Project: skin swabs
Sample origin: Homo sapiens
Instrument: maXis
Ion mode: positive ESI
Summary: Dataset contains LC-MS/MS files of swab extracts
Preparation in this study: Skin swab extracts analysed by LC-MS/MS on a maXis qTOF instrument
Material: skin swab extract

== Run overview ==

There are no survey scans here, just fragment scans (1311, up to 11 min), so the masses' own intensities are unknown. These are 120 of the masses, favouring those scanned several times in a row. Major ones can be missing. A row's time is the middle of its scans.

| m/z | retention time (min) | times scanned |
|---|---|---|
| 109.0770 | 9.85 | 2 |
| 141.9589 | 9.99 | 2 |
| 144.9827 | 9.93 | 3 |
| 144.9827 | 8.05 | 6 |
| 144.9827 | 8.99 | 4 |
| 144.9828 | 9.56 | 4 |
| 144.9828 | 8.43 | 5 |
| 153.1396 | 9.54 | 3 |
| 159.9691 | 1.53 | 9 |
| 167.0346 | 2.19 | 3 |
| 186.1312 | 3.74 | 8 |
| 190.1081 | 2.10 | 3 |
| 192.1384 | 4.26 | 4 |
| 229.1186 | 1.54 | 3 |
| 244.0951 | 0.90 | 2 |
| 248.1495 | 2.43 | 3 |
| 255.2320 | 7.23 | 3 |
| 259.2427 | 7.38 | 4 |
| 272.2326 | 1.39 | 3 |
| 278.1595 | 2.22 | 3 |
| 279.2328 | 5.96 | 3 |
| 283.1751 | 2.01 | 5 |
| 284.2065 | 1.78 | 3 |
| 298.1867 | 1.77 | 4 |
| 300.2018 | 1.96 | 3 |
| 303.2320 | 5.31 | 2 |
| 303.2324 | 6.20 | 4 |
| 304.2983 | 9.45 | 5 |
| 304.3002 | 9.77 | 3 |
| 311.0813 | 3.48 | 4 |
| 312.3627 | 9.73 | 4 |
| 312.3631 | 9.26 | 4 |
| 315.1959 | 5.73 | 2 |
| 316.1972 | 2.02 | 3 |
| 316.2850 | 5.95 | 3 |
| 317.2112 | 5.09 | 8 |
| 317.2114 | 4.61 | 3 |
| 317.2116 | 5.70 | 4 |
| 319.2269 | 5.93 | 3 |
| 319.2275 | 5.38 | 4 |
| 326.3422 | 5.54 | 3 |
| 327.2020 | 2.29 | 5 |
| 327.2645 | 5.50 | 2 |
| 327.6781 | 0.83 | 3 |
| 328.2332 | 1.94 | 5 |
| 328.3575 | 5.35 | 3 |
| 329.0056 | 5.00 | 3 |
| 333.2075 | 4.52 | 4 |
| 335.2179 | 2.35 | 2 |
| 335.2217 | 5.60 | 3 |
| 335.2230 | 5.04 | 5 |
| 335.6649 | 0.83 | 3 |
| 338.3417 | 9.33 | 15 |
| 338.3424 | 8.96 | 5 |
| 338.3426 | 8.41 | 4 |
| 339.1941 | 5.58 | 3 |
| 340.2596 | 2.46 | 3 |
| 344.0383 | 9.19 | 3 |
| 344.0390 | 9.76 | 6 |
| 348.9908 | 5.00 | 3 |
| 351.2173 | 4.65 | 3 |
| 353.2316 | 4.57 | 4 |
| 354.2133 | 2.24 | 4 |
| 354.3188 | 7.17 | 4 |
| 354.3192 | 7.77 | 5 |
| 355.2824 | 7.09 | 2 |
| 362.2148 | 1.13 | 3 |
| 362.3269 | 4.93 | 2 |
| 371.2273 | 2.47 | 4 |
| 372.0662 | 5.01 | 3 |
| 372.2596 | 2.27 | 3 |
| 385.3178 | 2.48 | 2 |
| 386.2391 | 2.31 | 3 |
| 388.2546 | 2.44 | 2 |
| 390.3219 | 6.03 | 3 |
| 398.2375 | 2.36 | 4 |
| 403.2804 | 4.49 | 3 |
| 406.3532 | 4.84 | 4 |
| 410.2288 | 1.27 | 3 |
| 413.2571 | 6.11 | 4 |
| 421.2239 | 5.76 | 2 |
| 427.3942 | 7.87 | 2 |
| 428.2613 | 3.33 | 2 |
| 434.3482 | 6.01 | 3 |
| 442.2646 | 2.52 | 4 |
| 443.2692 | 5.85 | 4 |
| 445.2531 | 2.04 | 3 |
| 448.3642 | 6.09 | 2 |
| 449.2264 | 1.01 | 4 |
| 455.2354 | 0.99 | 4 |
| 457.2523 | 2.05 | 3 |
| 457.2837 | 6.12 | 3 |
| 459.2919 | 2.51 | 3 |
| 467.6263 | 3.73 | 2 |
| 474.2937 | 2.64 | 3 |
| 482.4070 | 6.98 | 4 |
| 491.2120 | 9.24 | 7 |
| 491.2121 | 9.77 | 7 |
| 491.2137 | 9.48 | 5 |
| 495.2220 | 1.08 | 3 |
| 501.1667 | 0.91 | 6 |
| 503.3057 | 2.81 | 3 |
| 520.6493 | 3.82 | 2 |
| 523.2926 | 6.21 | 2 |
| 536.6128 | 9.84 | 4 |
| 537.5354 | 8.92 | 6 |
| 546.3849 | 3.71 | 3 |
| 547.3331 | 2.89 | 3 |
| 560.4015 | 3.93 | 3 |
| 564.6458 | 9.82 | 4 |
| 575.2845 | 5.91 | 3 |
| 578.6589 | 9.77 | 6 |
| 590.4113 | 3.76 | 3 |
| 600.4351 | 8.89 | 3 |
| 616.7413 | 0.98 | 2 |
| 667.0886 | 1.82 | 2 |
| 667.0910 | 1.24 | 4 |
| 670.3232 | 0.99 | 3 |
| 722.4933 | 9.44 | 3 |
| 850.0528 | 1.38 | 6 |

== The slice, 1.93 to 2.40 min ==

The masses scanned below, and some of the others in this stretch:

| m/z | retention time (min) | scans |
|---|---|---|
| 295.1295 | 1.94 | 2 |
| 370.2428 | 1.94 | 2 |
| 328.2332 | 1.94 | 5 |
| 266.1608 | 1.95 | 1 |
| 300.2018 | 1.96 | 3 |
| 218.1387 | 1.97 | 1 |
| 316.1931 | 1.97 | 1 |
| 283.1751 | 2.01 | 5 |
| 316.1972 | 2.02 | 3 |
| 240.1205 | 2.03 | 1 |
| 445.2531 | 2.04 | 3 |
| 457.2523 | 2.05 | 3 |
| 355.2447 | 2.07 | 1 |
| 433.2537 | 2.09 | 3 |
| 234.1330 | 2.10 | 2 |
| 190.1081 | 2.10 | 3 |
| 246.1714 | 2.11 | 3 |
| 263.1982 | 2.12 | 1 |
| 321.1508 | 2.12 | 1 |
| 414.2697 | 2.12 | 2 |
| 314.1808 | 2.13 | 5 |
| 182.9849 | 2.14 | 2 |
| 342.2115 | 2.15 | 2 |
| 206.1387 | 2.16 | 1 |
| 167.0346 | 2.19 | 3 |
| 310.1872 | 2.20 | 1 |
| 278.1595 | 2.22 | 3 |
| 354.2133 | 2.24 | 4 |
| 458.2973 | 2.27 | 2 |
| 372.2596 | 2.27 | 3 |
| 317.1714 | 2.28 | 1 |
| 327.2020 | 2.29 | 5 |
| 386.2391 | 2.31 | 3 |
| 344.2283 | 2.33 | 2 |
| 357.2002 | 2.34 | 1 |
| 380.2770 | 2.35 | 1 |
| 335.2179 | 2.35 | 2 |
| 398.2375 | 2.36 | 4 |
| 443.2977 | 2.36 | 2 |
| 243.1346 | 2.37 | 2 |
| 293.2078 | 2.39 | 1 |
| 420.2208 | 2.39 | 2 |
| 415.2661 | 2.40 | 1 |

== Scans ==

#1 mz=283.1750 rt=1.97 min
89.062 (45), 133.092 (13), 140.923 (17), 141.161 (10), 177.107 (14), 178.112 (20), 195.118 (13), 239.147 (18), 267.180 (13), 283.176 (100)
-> Best ion formula, uncertain: C12H27O7+.

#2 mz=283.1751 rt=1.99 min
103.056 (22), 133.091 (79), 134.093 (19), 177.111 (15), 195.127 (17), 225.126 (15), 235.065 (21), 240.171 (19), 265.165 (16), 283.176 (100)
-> Best ion formula, uncertain: C12H27O7+. Much of the strong signal is not assigned to this ion.

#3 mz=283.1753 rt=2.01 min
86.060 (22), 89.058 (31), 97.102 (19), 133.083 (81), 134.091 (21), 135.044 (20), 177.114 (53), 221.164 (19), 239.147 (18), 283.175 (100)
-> Likely formula C12H26O7 ([M+H]+, ion C12H27O7+). Much of the strong signal is not assigned to this ion.

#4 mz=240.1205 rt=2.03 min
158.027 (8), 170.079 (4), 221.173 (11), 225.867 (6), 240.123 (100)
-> Best ion formula, uncertain: C10H19NNaO4+. Another ion of the same compound would help confirm this.

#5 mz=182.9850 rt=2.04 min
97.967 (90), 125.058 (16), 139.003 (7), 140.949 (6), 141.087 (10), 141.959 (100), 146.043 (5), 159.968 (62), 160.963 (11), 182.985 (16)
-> Reads as inorganic or metal-containing ion.

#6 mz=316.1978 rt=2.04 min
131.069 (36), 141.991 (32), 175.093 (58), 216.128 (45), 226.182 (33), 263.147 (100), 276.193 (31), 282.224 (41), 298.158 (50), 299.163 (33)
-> Formula: undetermined. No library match.

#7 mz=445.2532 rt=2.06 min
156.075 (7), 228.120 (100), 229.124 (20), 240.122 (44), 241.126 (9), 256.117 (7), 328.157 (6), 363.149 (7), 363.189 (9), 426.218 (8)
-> Candidate ion formulas, none certain: C21H37N2O8+ 0.42. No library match.

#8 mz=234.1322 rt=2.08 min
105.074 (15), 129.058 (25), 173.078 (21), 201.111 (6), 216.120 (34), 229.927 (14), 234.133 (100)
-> Ion formula C10H20NO5+; adduct and structure open. A better scan would help confirm this.

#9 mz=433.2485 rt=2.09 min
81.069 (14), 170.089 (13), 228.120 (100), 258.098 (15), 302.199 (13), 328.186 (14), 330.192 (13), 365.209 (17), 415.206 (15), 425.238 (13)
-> Best ion formula, uncertain: C18H38N2NaO8+. Another ion of the same compound would help confirm this.
Assigned peaks:
  302.199: C15H28NO5+

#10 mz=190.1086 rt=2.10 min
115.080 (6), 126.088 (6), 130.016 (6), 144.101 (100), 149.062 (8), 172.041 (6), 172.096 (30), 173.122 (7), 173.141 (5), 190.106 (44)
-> Ion formula C8H16NO4+; adduct and structure open. Likely class: Carboxylic acids and derivatives. A better scan would help confirm this.
Assigned peaks:
  144.101: C7H14NO2+ (CH2O2 lost)
  172.096: C8H14NO3+ (H2O lost)
  190.106: C8H16NO4+ (precursor)

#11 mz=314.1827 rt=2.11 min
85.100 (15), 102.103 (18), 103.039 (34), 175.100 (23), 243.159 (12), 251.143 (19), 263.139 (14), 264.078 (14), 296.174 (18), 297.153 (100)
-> Likely formula C12H24O8 ([M+NH4]+, ion C12H28NO8+). A better scan would help confirm this.
Assigned peaks:
  85.100: C6H13+
  103.039: C4H7O3+
  297.153: C12H25O8+ (NH3 lost)

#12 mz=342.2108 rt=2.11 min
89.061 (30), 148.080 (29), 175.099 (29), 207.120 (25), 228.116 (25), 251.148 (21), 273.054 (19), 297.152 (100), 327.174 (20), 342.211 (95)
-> Neutral losses: C2H7N to 297.152, C3H9NO2 to 251.148. Low-mass fragments fit 89.061 C4H9O2+. Candidate ion formulas, none certain: C18H32NO3S+ 0.40. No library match.

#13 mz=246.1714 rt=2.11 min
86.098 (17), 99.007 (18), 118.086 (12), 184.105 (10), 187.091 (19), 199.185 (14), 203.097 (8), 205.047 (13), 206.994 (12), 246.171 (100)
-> Best ion formula, uncertain: C12H24NO4+. A better scan would help confirm this.

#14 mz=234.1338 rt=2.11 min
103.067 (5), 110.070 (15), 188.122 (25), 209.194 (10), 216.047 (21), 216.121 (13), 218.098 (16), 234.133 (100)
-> Ion formula C10H20NO5+; adduct and structure open. A better scan would help confirm this.

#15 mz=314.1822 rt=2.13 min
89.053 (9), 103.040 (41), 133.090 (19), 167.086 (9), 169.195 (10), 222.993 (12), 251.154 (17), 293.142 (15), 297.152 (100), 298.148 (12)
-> Likely formula C12H24O8 ([M+NH4]+, ion C12H28NO8+). A better scan would help confirm this.
Assigned peaks:
  103.040: C4H7O3+
  297.152: C12H25O8+ (NH3 lost)
  298.148: C11H24NO8+ (CH4 lost)

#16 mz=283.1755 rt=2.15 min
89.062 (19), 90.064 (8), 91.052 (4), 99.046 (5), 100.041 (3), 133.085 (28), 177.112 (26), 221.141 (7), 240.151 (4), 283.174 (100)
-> [M+H]+ of C12H26O7; a weak lead is Hexaethylene glycol, OCCOCCOCCOCCOCCOCCO or something close to it. A better scan would help confirm this.
Possible structures for C12H26O7 [M+H]+ (probability):
  Hexaethylene glycol, OCCOCCOCCOCCOCCOCCO: 0.35
  something else: 0.65
Assigned peaks:
  91.052: C7H7+
  133.085: C6H13O3+
  177.112: C8H17O4+
  283.174: C12H27O7+ (precursor)

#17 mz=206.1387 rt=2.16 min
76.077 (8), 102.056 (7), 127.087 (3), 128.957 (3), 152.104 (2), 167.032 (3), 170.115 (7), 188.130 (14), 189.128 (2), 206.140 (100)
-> Ion formula C9H20NO4+; adduct and structure open. A better scan would help confirm this.

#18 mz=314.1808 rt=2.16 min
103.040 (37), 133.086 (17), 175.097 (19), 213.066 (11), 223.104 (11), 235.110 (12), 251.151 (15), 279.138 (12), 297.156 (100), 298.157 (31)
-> Likely formula C12H24O8 ([M+NH4]+, ion C12H28NO8+). A better scan would help confirm this.
Assigned peaks:
  103.040: C4H7O3+
  133.086: C6H13O3+
  251.151: C11H23O6+ (CH5NO2 lost)
  297.156: C12H25O8+ (NH3 lost)

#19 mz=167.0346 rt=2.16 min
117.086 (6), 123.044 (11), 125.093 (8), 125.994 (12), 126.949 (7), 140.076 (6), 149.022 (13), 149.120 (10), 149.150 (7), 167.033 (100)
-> Tentatively Piperonylic Acid, O=C(O)c1ccc2c(c1)OCO2 (C8H6O4, [M+H]+).

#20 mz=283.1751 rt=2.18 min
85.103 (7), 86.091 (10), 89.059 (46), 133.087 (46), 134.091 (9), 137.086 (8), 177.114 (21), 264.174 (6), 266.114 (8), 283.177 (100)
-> [M+H]+ of C12H26O7; a weak lead is Hexaethylene glycol, OCCOCCOCCOCCOCCOCCO or something close to it. A better scan would help confirm this.
Possible structures for C12H26O7 [M+H]+ (probability):
  Hexaethylene glycol, OCCOCCOCCOCCOCCOCCO: 0.35
  something else: 0.65
Assigned peaks:
  89.059: C4H9O2+
  133.087: C6H13O3+
  283.177: C12H27O7+ (precursor)

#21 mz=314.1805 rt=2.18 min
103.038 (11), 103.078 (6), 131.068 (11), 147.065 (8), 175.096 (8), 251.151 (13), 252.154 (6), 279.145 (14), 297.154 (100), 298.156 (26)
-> Likely formula C12H24O8 ([M+NH4]+, ion C12H28NO8+). A better scan would help confirm this.
Assigned peaks:
  103.038: C4H7O3+
  147.065: C6H11O4+
  251.151: C11H23O6+ (CH5NO2 lost)
  279.145: C12H23O7+ (H2O + NH3 lost)
  297.154: C12H25O8+ (NH3 lost)

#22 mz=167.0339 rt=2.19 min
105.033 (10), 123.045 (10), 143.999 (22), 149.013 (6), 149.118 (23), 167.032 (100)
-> Likely formula C8H6O4 ([M+H]+, ion C8H7O4+).

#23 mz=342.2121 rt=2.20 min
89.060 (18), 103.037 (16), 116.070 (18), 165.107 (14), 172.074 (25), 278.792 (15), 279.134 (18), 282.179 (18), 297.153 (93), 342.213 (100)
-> Neutral losses: C2H7N to 297.153. Low-mass fragments fit 116.070 C5H10NO2+, 103.037 C4H7O3+, 89.060 C4H9O2+. Candidate ion formulas, none certain: C14H32NO8+ 0.18. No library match.

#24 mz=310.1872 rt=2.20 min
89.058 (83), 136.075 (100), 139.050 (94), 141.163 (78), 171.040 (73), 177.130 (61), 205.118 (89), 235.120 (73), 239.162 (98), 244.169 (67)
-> Best ion formula, uncertain: C13H28NO7+. A better scan would help confirm this.

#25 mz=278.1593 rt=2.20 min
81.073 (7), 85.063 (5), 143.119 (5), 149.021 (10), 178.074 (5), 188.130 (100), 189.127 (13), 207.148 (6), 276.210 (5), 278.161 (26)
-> Formula: undetermined. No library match.

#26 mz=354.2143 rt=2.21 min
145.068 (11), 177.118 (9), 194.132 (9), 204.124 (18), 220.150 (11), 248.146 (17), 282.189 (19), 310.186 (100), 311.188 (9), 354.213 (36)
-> Likely formula C15H31NO8 ([M+H]+, ion C15H32NO8+). A better scan would help confirm this.
Assigned peaks:
  204.124: C9H18NO4+
  248.146: C11H22NO5+
  282.189: C12H28NO6+ (C3H4O2 lost)
  310.186: C13H28NO7+ (C2H4O lost)
  354.213: C15H32NO8+ (precursor)

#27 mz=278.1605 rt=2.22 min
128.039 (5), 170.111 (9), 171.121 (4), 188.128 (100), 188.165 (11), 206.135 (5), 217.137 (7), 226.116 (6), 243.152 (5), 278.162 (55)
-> Candidate ion formulas, none certain: C12H24NO6+ 0.17. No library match.

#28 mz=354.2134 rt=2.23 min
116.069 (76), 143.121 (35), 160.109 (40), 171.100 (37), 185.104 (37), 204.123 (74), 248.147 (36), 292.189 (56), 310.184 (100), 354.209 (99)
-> Likely formula C15H31NO8 ([M+H]+, ion C15H32NO8+). A better scan would help confirm this.
Assigned peaks:
  116.069: C5H10NO2+
  171.100: C9H15O3+
  204.123: C9H18NO4+
  248.147: C11H22NO5+
  310.184: C13H28NO7+ (C2H4O lost)
  354.209: C15H32NO8+ (precursor)

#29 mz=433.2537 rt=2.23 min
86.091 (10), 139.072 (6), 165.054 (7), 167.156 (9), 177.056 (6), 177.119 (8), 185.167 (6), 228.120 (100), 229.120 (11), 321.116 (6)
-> Best ion formula, uncertain: C18H38N2NaO8+. Another ion of the same compound would help confirm this.
Assigned peaks:
  177.056: C10H9O3+
  228.120: C9H19NNaO4+

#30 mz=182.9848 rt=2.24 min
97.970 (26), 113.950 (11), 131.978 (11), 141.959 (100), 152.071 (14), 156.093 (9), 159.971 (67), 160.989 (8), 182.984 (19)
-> Reads as inorganic or metal-containing ion.

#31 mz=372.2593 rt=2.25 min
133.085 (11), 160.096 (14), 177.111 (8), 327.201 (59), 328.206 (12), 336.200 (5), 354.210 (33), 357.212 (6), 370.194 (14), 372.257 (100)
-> Best ion formula, uncertain: C16H38NO8+. This spectrum alone may not be enough to confirm it.
Assigned peaks:
  133.085: C6H13O3+
  160.096: C7H14NO3+
  177.111: C8H17O4+
  327.201: C14H31O8+ (C2H7N lost)
  372.257: C16H38NO8+ (precursor)

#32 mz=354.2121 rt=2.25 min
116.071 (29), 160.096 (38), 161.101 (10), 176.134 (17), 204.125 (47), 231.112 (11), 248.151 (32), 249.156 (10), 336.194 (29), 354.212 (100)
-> Likely formula C15H31NO8 ([M+H]+, ion C15H32NO8+). A better scan would help confirm this.
Assigned peaks:
  116.071: C5H10NO2+
  160.096: C7H14NO3+
  204.125: C9H18NO4+
  248.151: C11H22NO5+
  354.212: C15H32NO8+ (precursor)

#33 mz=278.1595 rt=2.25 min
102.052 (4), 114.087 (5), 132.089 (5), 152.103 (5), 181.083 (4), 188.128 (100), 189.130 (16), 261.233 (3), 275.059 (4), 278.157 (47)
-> Candidate ion formulas, none certain: C12H24NO6+ 0.21. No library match.

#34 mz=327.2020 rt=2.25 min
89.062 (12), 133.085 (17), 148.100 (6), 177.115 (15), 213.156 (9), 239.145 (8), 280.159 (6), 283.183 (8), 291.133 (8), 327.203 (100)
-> Likely heptaethylene glycol, OCCOCCOCCOCCOCCOCCOCCO (C14H30O8, [M+H]+).

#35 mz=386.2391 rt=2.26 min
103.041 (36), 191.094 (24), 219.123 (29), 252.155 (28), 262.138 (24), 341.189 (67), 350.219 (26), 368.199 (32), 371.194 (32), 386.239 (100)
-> Best ion formula, uncertain: C20H33N3NaO3+. A better scan would help confirm this.

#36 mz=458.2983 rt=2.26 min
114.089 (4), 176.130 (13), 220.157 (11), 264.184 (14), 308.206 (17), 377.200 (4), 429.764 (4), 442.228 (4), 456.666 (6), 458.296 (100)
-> Best ion formula, uncertain: C20H44NO10+. A better scan would help confirm this.

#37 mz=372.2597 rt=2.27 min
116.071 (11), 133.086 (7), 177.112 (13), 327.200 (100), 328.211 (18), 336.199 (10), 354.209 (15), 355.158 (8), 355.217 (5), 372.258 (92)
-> Best ion formula, uncertain: C16H38NO8+. This spectrum alone may not be enough to confirm it.
Assigned peaks:
  133.086: C6H13O3+
  177.112: C8H17O4+
  327.200: C14H31O8+ (C2H7N lost)
  372.258: C16H38NO8+ (precursor)

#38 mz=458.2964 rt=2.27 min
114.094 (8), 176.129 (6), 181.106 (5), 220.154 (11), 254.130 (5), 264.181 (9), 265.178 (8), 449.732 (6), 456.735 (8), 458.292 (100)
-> Best ion formula, uncertain: C20H44NO10+. A better scan would help confirm this.

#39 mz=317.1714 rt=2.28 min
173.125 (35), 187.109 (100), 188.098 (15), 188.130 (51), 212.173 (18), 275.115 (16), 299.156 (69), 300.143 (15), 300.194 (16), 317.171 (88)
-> Best ion formula, uncertain: C14H25N2O6+. A better scan would help confirm this.
Possible structures for C14H24N2O6 [M+H]+ (probability):
  Mycosporine-lysine, COC1=C(NCCCCC(N)C(=O)O)CC(O)(CO)CC1=O: 0.10
  something else: 0.90
Assigned peaks:
  187.109: C8H15N2O3+
  188.130: C9H18NO3+
  300.143: C14H22NO6+ (NH3 lost)
  317.171: C14H25N2O6+ (precursor)

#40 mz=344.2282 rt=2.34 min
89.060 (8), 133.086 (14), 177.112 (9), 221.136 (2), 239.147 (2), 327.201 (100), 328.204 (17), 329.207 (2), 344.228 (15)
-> Appears at about the same time as scan 34, and together they fit one molecule, C14H30O8, as [M+H]+ there and [M+NH4]+ here. [M+NH4]+ of C14H30O8: heptaethylene glycol, OCCOCCOCCOCCOCCOCCOCCO. Likely class: Organooxygen compounds.
Possible structures for C14H30O8 [M+NH4]+ (probability):
  heptaethylene glycol, OCCOCCOCCOCCOCCOCCOCCO: 0.97
  something else: 0.03
Assigned peaks:
  89.060: C4H9O2+ from *CCOCCO
  133.086: C6H13O3+ from *CCOCCOCCO
  177.112: C8H17O4+ from *CCOCCOCCOCCO
  327.201: C14H31O8+ (NH3 lost)
  344.228: C14H34NO8+ (precursor)

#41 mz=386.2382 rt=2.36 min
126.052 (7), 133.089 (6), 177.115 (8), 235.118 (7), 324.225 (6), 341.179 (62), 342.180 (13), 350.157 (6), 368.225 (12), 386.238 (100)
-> Best ion formula, uncertain: C20H33N3NaO3+. A better scan would help confirm this.
Assigned peaks:
  126.052: C4H9NNaO2+
  341.179: C18H26N2NaO3+ (C2H7N lost)
  386.238: C20H33N3NaO3+ (precursor)

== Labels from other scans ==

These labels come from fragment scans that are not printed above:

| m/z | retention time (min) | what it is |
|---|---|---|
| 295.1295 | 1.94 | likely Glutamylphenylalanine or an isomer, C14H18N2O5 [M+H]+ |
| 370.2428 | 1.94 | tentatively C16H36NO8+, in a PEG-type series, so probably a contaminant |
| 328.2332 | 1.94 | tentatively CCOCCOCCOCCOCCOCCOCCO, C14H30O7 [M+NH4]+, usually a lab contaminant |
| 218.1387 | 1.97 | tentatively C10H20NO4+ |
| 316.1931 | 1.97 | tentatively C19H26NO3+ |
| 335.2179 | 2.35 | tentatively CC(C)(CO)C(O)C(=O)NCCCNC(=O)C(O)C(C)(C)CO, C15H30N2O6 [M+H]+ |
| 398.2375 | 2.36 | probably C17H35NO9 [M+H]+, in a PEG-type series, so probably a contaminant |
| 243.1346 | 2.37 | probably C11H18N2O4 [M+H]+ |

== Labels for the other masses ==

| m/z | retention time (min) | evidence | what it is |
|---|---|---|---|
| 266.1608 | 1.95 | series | likely an ethoxylated polymer, in a series 44.026 Da apart in neutral mass |
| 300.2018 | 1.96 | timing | probably [M+NH4]+ of the molecule that gives 283.1751 (tentatively Hexaethylene glycol or an isomer), usually a lab contaminant |
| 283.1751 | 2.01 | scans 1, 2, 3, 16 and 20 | tentatively Hexaethylene glycol or an isomer, C12H26O7 [M+H]+, usually a lab contaminant |
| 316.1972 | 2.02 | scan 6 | unlabelled |
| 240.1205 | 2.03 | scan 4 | tentatively C10H19NNaO4+ |
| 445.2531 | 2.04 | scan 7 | unlabelled |
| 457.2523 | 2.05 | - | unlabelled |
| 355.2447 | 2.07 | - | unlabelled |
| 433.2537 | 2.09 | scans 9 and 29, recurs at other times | tentatively C18H38N2NaO8+ (perhaps background, or a peak's tail) |
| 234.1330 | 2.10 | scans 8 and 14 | probably C10H20NO5+ |
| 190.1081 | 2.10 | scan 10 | probably C8H16NO4+ |
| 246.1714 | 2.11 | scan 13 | tentatively C12H24NO4+ |
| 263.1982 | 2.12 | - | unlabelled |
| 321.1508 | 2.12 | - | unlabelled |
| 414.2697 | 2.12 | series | likely an ethoxylated polymer, in a series 44.026 Da apart in neutral mass |
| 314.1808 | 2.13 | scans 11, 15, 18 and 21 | probably C12H24O8 [M+NH4]+ |
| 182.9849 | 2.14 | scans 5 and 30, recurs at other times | probably an inorganic or metal-containing ion (perhaps background, or a peak's tail) |
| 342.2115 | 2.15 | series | likely an ethoxylated polymer, in a series 44.026 Da apart in neutral mass |
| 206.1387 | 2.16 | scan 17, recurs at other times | probably C9H20NO4+ (perhaps background, or a peak's tail) |
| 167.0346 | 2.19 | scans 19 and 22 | tentatively Piperonylic Acid, C8H6O4 [M+H]+ |
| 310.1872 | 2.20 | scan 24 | tentatively C13H28NO7+, in a PEG-type series, so probably a contaminant |
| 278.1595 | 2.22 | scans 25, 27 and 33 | unlabelled |
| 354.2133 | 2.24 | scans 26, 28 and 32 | probably C15H31NO8 [M+H]+, in a PEG-type series, so probably a contaminant |
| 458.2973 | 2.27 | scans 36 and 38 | tentatively C20H44NO10+, in a PEG-type series, so probably a contaminant |
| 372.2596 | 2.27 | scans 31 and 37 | tentatively C16H38NO8+, in a PEG-type series, so probably a contaminant |
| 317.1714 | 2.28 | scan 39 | tentatively C14H25N2O6+ |
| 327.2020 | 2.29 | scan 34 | likely heptaethylene glycol, C14H30O8 [M+H]+, usually a lab contaminant |
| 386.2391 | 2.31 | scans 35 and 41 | tentatively C20H33N3NaO3+ |
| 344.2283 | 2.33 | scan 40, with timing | probably [M+NH4]+ of the molecule that gives 327.2020 (likely heptaethylene glycol), usually a lab contaminant |
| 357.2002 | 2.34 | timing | probably [M+Na]+ of the molecule that gives 335.2179 (tentatively CC(C)(CO)C(O)C(=O)NCCCNC(=O)C(O)C(C)(C)CO) |
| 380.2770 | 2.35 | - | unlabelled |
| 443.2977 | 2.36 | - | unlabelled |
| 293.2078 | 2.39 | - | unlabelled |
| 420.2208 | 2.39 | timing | probably [M+Na]+ of the molecule that gives 398.2375 (C17H35NO9), in a PEG-type series, so probably a contaminant |
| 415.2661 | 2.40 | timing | probably [M+NH4]+ of the molecule that gives 398.2375 (C17H35NO9), in a PEG-type series, so probably a contaminant |

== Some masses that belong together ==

- At 2.01 min, 2 masses probably come from one molecule, tentatively Hexaethylene glycol or an isomer (C12H26O7), usually a lab contaminant: 283.1751 [M+H]+ and 300.2018 [M+NH4]+.
- At 2.29 min, 2 masses probably come from one molecule, likely heptaethylene glycol (C14H30O8), usually a lab contaminant: 327.2020 [M+H]+ and 344.2283 [M+NH4]+.
- At 2.35 min, 2 masses probably come from one molecule, tentatively CC(C)(CO)C(O)C(=O)NCCCNC(=O)C(O)C(C)(C)CO (C15H30N2O6): 335.2179 [M+H]+ and 357.2002 [M+Na]+.
- At 2.36 min, 3 masses probably come from one molecule, C17H35NO9, in a PEG-type series, so probably a contaminant: 398.2375 [M+H]+, 420.2208 [M+Na]+ and 415.2661 [M+NH4]+.